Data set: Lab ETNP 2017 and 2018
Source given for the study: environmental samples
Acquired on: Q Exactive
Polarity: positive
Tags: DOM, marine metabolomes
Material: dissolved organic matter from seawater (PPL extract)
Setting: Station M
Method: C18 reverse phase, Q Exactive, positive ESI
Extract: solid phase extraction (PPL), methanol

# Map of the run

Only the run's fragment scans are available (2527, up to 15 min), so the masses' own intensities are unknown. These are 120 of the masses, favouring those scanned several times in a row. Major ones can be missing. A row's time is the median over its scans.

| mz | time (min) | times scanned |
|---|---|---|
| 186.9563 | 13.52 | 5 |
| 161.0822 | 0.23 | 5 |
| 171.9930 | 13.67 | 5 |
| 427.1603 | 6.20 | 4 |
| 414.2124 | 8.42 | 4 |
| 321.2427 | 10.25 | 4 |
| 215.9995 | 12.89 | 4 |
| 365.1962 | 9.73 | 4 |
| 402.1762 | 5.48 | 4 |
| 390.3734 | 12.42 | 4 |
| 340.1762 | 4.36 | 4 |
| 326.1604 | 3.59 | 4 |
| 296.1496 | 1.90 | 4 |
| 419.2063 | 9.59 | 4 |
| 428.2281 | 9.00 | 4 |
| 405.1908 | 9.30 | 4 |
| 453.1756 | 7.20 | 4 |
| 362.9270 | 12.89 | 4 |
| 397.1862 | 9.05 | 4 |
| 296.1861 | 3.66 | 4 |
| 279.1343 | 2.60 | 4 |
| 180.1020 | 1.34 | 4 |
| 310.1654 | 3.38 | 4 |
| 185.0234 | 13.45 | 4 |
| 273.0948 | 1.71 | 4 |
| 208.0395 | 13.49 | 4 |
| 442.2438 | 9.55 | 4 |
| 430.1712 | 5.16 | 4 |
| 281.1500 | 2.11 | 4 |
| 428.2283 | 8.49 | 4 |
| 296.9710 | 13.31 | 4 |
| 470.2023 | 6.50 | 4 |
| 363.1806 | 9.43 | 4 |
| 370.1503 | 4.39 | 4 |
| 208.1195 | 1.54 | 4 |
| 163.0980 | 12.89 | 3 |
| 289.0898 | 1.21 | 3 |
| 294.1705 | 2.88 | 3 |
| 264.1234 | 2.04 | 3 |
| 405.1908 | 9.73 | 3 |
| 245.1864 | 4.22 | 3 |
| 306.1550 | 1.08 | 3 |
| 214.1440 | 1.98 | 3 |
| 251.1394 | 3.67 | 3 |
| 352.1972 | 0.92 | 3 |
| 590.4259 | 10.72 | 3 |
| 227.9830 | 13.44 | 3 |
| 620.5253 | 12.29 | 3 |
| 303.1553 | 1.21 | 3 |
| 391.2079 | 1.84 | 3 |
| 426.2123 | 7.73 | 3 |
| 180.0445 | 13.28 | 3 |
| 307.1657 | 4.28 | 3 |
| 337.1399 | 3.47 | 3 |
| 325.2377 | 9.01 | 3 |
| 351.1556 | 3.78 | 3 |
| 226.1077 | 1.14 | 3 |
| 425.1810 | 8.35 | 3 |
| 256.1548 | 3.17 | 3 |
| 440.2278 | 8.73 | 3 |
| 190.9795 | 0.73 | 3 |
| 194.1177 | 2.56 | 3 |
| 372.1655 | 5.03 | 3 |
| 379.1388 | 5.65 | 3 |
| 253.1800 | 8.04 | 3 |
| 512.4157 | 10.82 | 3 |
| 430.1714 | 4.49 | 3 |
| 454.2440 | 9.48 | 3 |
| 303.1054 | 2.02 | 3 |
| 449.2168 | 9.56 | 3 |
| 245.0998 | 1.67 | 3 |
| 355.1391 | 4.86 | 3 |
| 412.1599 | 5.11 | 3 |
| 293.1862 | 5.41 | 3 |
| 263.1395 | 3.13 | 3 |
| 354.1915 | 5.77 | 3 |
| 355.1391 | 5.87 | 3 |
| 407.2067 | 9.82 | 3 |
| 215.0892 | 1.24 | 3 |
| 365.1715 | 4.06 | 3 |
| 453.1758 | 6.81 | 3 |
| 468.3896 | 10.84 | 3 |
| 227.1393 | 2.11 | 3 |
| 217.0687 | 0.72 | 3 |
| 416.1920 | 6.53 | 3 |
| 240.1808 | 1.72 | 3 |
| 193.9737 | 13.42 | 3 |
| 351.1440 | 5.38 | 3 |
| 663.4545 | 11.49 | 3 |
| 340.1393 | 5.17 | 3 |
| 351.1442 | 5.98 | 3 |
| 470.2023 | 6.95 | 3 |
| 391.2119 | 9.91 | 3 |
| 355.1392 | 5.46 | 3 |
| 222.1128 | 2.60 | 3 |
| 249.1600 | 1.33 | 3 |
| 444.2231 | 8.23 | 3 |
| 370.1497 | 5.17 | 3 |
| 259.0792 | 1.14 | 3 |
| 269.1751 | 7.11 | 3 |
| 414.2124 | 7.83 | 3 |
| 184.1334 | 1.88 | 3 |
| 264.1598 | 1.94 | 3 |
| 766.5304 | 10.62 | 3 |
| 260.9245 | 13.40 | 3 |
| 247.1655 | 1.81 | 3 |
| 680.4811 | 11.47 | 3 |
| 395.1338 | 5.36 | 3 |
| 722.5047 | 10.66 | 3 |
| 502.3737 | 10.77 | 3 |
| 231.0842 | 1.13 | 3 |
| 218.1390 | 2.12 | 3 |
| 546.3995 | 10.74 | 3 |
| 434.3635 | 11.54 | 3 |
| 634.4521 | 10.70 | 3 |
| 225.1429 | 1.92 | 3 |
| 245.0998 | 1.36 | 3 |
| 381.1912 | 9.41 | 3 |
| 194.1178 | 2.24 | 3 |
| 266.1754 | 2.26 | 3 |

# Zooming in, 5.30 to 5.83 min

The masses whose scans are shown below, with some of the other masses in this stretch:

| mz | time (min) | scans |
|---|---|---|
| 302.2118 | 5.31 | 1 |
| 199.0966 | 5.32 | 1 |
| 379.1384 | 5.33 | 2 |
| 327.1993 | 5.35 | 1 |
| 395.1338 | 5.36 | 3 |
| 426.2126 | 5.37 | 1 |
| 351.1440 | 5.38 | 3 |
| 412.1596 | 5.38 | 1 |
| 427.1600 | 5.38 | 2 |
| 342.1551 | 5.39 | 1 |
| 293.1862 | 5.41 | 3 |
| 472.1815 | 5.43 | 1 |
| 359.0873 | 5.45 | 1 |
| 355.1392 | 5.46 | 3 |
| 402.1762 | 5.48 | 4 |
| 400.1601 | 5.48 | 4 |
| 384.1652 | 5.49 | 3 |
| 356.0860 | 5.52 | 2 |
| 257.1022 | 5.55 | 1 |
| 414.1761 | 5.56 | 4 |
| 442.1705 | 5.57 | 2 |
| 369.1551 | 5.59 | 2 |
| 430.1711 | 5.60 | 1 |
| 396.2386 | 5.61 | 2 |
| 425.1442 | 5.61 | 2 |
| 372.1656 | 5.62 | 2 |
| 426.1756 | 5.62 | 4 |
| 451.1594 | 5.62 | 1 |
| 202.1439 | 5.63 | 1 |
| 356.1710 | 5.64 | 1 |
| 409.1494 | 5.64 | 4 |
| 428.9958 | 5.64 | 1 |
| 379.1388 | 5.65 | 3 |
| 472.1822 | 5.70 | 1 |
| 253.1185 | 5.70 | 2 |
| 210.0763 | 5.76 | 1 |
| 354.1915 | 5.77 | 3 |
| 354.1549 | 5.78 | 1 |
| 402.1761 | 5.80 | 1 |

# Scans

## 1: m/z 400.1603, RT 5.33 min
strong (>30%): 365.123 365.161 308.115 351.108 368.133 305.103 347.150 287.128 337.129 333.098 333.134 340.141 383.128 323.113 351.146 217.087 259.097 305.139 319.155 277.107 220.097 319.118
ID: The ion is C18H26NO9+. Estimated probability 0.99.
Annotated peaks: 217.087 C13H13O3+; 220.097 C12H14NO3+; 259.097 C15H15O4+; 277.107 C15H17O5+; 287.128 C17H19O4+; 305.103 C16H17O6+; 305.139 C17H21O5+; 319.118 C17H19O6+; 323.113 C16H19O7+; 333.098 C17H17O7+; 337.129 C17H21O7+; 340.141 C16H22NO7+; 351.108 C17H19O8+; 365.123 C18H21O8+

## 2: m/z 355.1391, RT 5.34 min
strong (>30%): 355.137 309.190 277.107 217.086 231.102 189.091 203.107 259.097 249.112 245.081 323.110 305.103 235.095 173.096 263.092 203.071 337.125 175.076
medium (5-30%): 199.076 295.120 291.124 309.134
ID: C17H23O8+; most likely C17H22O8 as [M+H]+. No structure assigned. Estimated probability 0.91.
Annotated peaks: 173.096 C12H13O+; 175.076 C11H11O2+; 189.091 C12H13O2+; 203.071 C12H11O3+; 203.107 C13H15O2+; 217.086 C13H13O3+; 231.102 C14H15O3+; 245.081 C14H13O4+; 249.112 C14H17O4+; 259.097 C15H15O4+; 263.092 C14H15O5+; 277.107 C15H17O5+; 305.103 C16H17O6+; 309.134 C16H21O6+; 355.137 C17H23O8+ (precursor)

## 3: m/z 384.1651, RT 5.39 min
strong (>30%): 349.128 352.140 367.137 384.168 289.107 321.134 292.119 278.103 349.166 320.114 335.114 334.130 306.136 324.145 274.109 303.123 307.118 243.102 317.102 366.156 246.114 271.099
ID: The ion is C18H26NO8+. Estimated probability 1.00.
Annotated peaks: 243.102 C15H15O3+; 278.103 C14H16NO5+; 289.107 C16H17O5+; 292.119 C15H18NO5+; 303.123 C17H19O5+; 307.118 C16H19O6+; 317.102 C17H17O6+; 321.134 C17H21O6+; 324.145 C16H22NO6+; 335.114 C17H19O7+; 349.128 C18H21O7+; 352.140 C17H22NO7+; 366.156 C18H24NO7+; 384.168 C18H26NO8+ (precursor)

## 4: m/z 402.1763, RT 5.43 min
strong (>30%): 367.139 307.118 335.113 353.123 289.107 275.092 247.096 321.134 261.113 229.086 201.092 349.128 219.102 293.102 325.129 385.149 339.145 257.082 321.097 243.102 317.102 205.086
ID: C18H28NO9+; most likely C18H24O9 as [M+NH4]+. No structure assigned. Estimated probability 0.94.
Annotated peaks: 201.092 C13H13O2+; 205.086 C12H13O3+; 219.102 C13H15O3+; 243.102 C15H15O3+; 257.082 C15H13O4+; 261.113 C15H17O4+; 275.092 C15H15O5+; 289.107 C16H17O5+; 293.102 C15H17O6+; 307.118 C16H19O6+; 317.102 C17H17O6+; 321.097 C16H17O7+; 321.134 C17H21O6+; 325.129 C16H21O7+; 335.113 C17H19O7+; 339.145 C17H23O7+; 349.128 C18H21O7+; 353.123 C17H21O8+; 367.139 C18H23O8+; 385.149 C18H25O9+

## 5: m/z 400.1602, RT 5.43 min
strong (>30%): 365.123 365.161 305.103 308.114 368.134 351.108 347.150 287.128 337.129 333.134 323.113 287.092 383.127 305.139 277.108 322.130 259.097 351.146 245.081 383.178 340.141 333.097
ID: The ion is C18H26NO9+. Estimated probability 0.99.
Annotated peaks: 259.097 C15H15O4+; 277.108 C15H17O5+; 287.092 C16H15O5+; 287.128 C17H19O4+; 305.103 C16H17O6+; 305.139 C17H21O5+; 308.114 C15H18NO6+; 323.113 C16H19O7+; 333.097 C17H17O7+; 337.129 C17H21O7+; 351.108 C17H19O8+; 365.123 C18H21O8+; 368.134 C17H22NO8+

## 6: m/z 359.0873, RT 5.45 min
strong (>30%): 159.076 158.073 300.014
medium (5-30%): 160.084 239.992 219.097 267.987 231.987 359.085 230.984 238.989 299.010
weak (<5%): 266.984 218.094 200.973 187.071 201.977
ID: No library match. Tentative formulas, best first: C17H15N2O7+, score 0.45. Losses from the precursor: C3H9N to 300.014. Small ions: 159.076 C6H11N2O3+.

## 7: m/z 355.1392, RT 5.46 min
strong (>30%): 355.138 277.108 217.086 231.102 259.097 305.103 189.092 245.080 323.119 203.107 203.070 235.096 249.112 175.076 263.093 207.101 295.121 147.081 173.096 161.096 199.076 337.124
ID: C17H23O8+; most likely C17H22O8 as [M+H]+. No structure assigned. Estimated probability 0.94.
Annotated peaks: 147.081 C10H11O+; 161.096 C11H13O+; 173.096 C12H13O+; 175.076 C11H11O2+; 189.092 C12H13O2+; 203.070 C12H11O3+; 203.107 C13H15O2+; 207.101 C12H15O3+; 217.086 C13H13O3+; 231.102 C14H15O3+; 235.096 C13H15O4+; 245.080 C14H13O4+; 249.112 C14H17O4+; 259.097 C15H15O4+; 277.108 C15H17O5+; 305.103 C16H17O6+; 355.138 C17H23O8+ (precursor)

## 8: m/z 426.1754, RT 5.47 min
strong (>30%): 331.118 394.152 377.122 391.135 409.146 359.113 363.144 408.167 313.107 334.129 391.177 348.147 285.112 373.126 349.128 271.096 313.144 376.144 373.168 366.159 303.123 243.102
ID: The ion is C20H28NO9+.

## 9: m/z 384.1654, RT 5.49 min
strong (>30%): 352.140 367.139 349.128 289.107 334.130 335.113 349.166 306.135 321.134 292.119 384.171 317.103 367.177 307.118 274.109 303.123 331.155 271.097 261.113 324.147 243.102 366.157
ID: The ion is C18H26NO8+. Estimated probability 0.99.
Annotated peaks: 243.102 C15H15O3+; 261.113 C15H17O4+; 271.097 C16H15O4+; 289.107 C16H17O5+; 292.119 C15H18NO5+; 303.123 C17H19O5+; 306.135 C16H20NO5+; 307.118 C16H19O6+; 317.103 C17H17O6+; 321.134 C17H21O6+; 335.113 C17H19O7+; 349.128 C18H21O7+; 352.140 C17H22NO7+; 367.139 C18H23O8+

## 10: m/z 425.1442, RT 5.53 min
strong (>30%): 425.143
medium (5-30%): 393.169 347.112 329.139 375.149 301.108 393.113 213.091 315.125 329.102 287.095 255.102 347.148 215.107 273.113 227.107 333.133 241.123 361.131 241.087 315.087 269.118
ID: The ion is C20H25O10+. Estimated probability 0.99.
Annotated peaks: 213.091 C14H13O2+; 215.107 C14H15O2+; 227.107 C15H15O2+; 241.087 C15H13O3+; 241.123 C16H17O2+; 255.102 C16H15O3+; 269.118 C17H17O3+; 273.113 C16H17O4+; 301.108 C17H17O5+; 315.087 C17H15O6+; 329.102 C18H17O6+; 329.139 C19H21O5+; 333.133 C18H21O6+; 347.112 C18H19O7+; 425.143 C20H25O10+ (precursor)

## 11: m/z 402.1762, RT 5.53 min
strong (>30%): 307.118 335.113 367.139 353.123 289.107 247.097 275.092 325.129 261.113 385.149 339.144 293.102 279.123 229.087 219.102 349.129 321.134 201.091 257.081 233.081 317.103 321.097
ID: The ion is C18H28NO9+. Estimated probability 1.00.
Annotated peaks: 201.091 C13H13O2+; 219.102 C13H15O3+; 257.081 C15H13O4+; 261.113 C15H17O4+; 275.092 C15H15O5+; 279.123 C15H19O5+; 289.107 C16H17O5+; 293.102 C15H17O6+; 307.118 C16H19O6+; 317.103 C17H17O6+; 321.097 C16H17O7+; 321.134 C17H21O6+; 325.129 C16H21O7+; 335.113 C17H19O7+; 339.144 C17H23O7+; 349.129 C18H21O7+; 353.123 C17H21O8+; 367.139 C18H23O8+; 385.149 C18H25O9+

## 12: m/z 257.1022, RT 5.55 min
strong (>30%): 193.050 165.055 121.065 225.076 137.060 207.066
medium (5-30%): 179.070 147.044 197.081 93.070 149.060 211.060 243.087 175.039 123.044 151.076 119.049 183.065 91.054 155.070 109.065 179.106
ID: C12H17O6+; most likely C12H16O6 as [M+H]+. No structure assigned. Estimated probability 0.99.
Annotated peaks: 91.054 C7H7+; 93.070 C7H9+; 109.065 C7H9O+; 119.049 C8H7O+; 121.065 C8H9O+; 123.044 C7H7O2+; 137.060 C8H9O2+; 147.044 C9H7O2+; 149.060 C9H9O2+; 151.076 C9H11O2+; 155.070 C8H11O3+; 165.055 C9H9O3+; 175.039 C10H7O3+; 179.070 C10H11O3+; 179.106 C11H15O2+; 183.065 C9H11O4+; 193.050 C10H9O4+; 197.081 C10H13O4+; 207.066 C11H11O4+; 211.060 C10H11O5+; 225.076 C11H13O5+; 243.087 C11H15O6+

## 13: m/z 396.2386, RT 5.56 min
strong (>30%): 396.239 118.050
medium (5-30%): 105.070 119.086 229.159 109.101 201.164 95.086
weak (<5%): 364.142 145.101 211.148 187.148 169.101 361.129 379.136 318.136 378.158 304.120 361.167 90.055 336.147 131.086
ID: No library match. Tentative formulas, best first: C21H34NO6+, score 0.58. If C21H34NO6+: assigned ions: 229.159 C16H21O+, 211.148 C16H19+, 201.164 C15H21+, 187.148 C14H19+, 169.101 C13H13+, 145.101 C11H13+, 131.086 C10H11+, 119.086 C9H11+, 109.101 C8H13+, 105.070 C8H9+, 95.086 C7H11+.

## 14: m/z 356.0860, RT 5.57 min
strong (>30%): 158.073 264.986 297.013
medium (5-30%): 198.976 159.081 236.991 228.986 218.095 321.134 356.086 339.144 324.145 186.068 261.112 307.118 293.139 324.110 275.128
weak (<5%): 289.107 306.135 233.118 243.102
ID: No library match. Tentative formulas, best first: C17H17ClF2NO3+, score 0.27. Losses from the precursor: C3H9N to 297.013.

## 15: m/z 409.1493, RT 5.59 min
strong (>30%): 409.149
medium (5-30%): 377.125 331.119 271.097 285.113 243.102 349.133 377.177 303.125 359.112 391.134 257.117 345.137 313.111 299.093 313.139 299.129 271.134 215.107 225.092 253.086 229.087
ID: C20H25O9+; most likely C20H24O9 as [M+H]+. No structure assigned. Estimated probability 0.96.
Annotated peaks: 215.107 C14H15O2+; 225.092 C15H13O2+; 229.087 C14H13O3+; 243.102 C15H15O3+; 257.117 C16H17O3+; 271.097 C16H15O4+; 271.134 C17H19O3+; 285.113 C17H17O4+; 299.093 C17H15O5+; 299.129 C18H19O4+; 331.119 C18H19O6+; 359.112 C19H19O7+; 377.125 C19H21O8+; 409.149 C20H25O9+ (precursor)

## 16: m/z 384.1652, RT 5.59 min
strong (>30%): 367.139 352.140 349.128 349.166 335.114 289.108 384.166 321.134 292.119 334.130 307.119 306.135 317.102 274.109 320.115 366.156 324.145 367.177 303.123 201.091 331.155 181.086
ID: The ion is C18H26NO8+. Estimated probability 1.00.
Annotated peaks: 181.086 C10H13O3+; 201.091 C13H13O2+; 289.108 C16H17O5+; 303.123 C17H19O5+; 307.119 C16H19O6+; 317.102 C17H17O6+; 321.134 C17H21O6+; 324.145 C16H22NO6+; 335.114 C17H19O7+; 349.128 C18H21O7+; 352.140 C17H22NO7+; 366.156 C18H24NO7+; 367.139 C18H23O8+; 384.166 C18H26NO8+ (precursor)

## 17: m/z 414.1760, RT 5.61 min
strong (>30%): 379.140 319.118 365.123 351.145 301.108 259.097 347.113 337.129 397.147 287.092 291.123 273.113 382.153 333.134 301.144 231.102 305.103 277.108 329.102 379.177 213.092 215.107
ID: The ion is C19H28NO9+. Estimated probability 1.00.
Annotated peaks: 213.092 C14H13O2+; 215.107 C14H15O2+; 231.102 C14H15O3+; 273.113 C16H17O4+; 277.108 C15H17O5+; 287.092 C16H15O5+; 291.123 C16H19O5+; 301.108 C17H17O5+; 301.144 C18H21O4+; 305.103 C16H17O6+; 319.118 C17H19O6+; 329.102 C18H17O6+; 333.134 C18H21O6+; 337.129 C17H21O7+; 347.113 C18H19O7+; 351.145 C18H23O7+; 365.123 C18H21O8+; 379.140 C19H23O8+

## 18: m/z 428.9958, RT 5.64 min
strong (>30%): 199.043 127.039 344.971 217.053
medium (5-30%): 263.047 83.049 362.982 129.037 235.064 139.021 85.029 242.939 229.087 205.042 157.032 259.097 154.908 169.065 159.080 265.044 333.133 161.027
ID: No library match. Tentative formulas, best first: C16H15O8P2S+, score 0.09. Small ions: 127.039 C6H7O3+, 85.029 C4H5O2+, 83.049 C5H7O+.

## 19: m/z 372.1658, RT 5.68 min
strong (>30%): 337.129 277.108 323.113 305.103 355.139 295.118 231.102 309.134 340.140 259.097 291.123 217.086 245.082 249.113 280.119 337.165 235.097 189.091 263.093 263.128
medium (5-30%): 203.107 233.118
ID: The ion is C17H26NO8+. Estimated probability 1.00.
Annotated peaks: 189.091 C12H13O2+; 203.107 C13H15O2+; 231.102 C14H15O3+; 233.118 C14H17O3+; 235.097 C13H15O4+; 245.082 C14H13O4+; 249.113 C14H17O4+; 259.097 C15H15O4+; 263.128 C15H19O4+; 277.108 C15H17O5+; 280.119 C14H18NO5+; 291.123 C16H19O5+; 295.118 C15H19O6+; 305.103 C16H17O6+; 309.134 C16H21O6+; 323.113 C16H19O7+; 337.129 C17H21O7+; 340.140 C16H22NO7+; 355.139 C17H23O8+

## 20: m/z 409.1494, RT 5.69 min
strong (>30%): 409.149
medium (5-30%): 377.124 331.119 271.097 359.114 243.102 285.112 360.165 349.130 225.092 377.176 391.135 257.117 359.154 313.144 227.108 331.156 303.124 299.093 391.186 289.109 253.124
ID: C20H25O9+; most likely C20H24O9 as [M+H]+. No structure assigned. Estimated probability 0.96.
Annotated peaks: 225.092 C15H13O2+; 227.108 C15H15O2+; 243.102 C15H15O3+; 257.117 C16H17O3+; 271.097 C16H15O4+; 285.112 C17H17O4+; 299.093 C17H15O5+; 313.144 C19H21O4+; 331.119 C18H19O6+; 359.114 C19H19O7+; 377.124 C19H21O8+; 409.149 C20H25O9+ (precursor)

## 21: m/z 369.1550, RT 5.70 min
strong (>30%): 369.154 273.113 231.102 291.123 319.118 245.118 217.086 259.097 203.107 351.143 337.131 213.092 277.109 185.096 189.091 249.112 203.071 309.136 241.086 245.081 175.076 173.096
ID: C18H25O8+; most likely C18H24O8 as [M+H]+. No structure assigned. Estimated probability 0.88.
Annotated peaks: 173.096 C12H13O+; 175.076 C11H11O2+; 185.096 C13H13O+; 189.091 C12H13O2+; 203.071 C12H11O3+; 203.107 C13H15O2+; 217.086 C13H13O3+; 231.102 C14H15O3+; 241.086 C15H13O3+; 245.118 C15H17O3+; 249.112 C14H17O4+; 259.097 C15H15O4+; 273.113 C16H17O4+; 291.123 C16H19O5+; 319.118 C17H19O6+; 369.154 C18H25O8+ (precursor)

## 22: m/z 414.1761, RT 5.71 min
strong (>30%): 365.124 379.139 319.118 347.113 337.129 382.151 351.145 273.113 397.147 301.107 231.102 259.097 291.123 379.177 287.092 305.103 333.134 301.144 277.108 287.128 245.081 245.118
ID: The ion is C19H28NO9+. Estimated probability 1.00.
Annotated peaks: 231.102 C14H15O3+; 245.118 C15H17O3+; 273.113 C16H17O4+; 277.108 C15H17O5+; 287.092 C16H15O5+; 287.128 C17H19O4+; 291.123 C16H19O5+; 301.107 C17H17O5+; 301.144 C18H21O4+; 305.103 C16H17O6+; 319.118 C17H19O6+; 333.134 C18H21O6+; 337.129 C17H21O7+; 347.113 C18H19O7+; 351.145 C18H23O7+; 365.124 C18H21O8+; 379.139 C19H23O8+; 382.151 C18H24NO8+

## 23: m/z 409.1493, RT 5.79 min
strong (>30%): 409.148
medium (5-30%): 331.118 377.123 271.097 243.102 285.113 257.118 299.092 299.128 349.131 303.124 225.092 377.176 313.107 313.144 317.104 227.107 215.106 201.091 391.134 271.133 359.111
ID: C20H25O9+; most likely C20H24O9 as [M+H]+. No structure assigned. Estimated probability 0.96.
Annotated peaks: 201.091 C13H13O2+; 215.106 C14H15O2+; 225.092 C15H13O2+; 227.107 C15H15O2+; 243.102 C15H15O3+; 257.118 C16H17O3+; 271.097 C16H15O4+; 271.133 C17H19O3+; 285.113 C17H17O4+; 299.092 C17H15O5+; 299.128 C18H19O4+; 303.124 C17H19O5+; 313.107 C18H17O5+; 313.144 C19H21O4+; 331.118 C18H19O6+; 377.123 C19H21O8+; 409.148 C20H25O9+ (precursor)

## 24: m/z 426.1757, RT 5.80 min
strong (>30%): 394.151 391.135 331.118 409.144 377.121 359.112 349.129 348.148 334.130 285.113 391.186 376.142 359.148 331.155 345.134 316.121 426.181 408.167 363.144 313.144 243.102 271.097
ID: The ion is C20H28NO9+. Estimated probability 0.98.
Annotated peaks: 243.102 C15H15O3+; 285.113 C17H17O4+; 313.144 C19H21O4+; 331.118 C18H19O6+; 331.155 C19H23O5+; 334.130 C17H20NO6+; 345.134 C19H21O6+; 349.129 C18H21O7+; 359.112 C19H19O7+; 363.144 C19H23O7+; 394.151 C19H24NO8+; 426.181 C20H28NO9+ (precursor)

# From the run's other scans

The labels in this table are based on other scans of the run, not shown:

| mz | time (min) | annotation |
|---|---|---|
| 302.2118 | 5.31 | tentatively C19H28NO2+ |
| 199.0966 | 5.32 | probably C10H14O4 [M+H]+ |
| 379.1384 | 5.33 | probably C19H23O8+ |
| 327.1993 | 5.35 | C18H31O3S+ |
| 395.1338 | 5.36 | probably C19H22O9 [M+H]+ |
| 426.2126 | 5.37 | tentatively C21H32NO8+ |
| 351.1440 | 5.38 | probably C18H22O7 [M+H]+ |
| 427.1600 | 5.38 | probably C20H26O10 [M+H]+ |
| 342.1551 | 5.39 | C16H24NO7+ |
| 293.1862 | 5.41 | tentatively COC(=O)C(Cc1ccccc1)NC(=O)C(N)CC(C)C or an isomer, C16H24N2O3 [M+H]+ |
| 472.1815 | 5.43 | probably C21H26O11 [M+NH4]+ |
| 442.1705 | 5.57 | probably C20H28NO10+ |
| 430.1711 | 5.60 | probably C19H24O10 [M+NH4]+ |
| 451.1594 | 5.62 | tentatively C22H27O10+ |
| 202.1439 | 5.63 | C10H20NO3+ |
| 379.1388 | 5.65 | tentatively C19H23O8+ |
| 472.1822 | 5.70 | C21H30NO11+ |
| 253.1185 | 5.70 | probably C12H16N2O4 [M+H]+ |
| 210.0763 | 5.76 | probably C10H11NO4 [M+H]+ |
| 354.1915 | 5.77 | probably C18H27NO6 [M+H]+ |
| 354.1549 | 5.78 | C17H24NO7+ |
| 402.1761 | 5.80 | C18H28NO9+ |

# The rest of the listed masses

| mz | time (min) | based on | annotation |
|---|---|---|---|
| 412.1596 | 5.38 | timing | probably [M+NH4]+ of the molecule that gives 395.1338 (C19H22O9) |
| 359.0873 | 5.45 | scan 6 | unlabelled |
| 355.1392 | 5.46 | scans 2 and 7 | probably C17H22O8 [M+H]+ |
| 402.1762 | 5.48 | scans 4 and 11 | probably C18H24O9 [M+NH4]+ |
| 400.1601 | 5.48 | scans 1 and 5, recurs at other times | C18H26NO9+ (perhaps background, or a peak's tail) |
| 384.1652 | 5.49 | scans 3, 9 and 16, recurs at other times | C18H26NO8+ (perhaps background, or a peak's tail) |
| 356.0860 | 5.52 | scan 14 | unlabelled |
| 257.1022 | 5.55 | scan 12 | probably C12H16O6 [M+H]+ |
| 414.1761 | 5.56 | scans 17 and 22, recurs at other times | C19H28NO9+ (perhaps background, or a peak's tail) |
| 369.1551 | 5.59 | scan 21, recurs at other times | probably C18H24O8 [M+H]+ (perhaps background, or a peak's tail) |
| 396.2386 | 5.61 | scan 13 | unlabelled |
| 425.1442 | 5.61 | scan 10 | C20H25O10+ |
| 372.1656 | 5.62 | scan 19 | C17H26NO8+ |
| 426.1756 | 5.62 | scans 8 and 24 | probably C20H28NO9+ |
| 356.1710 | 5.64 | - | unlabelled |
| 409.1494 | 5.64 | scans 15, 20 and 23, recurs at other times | probably C20H24O9 [M+H]+ (perhaps background, or a peak's tail) |
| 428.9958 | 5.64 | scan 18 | unlabelled |

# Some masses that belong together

- At 5.36 min, 2 masses probably come from one molecule, C19H22O9: 395.1338 [M+H]+ and 412.1596 [M+NH4]+.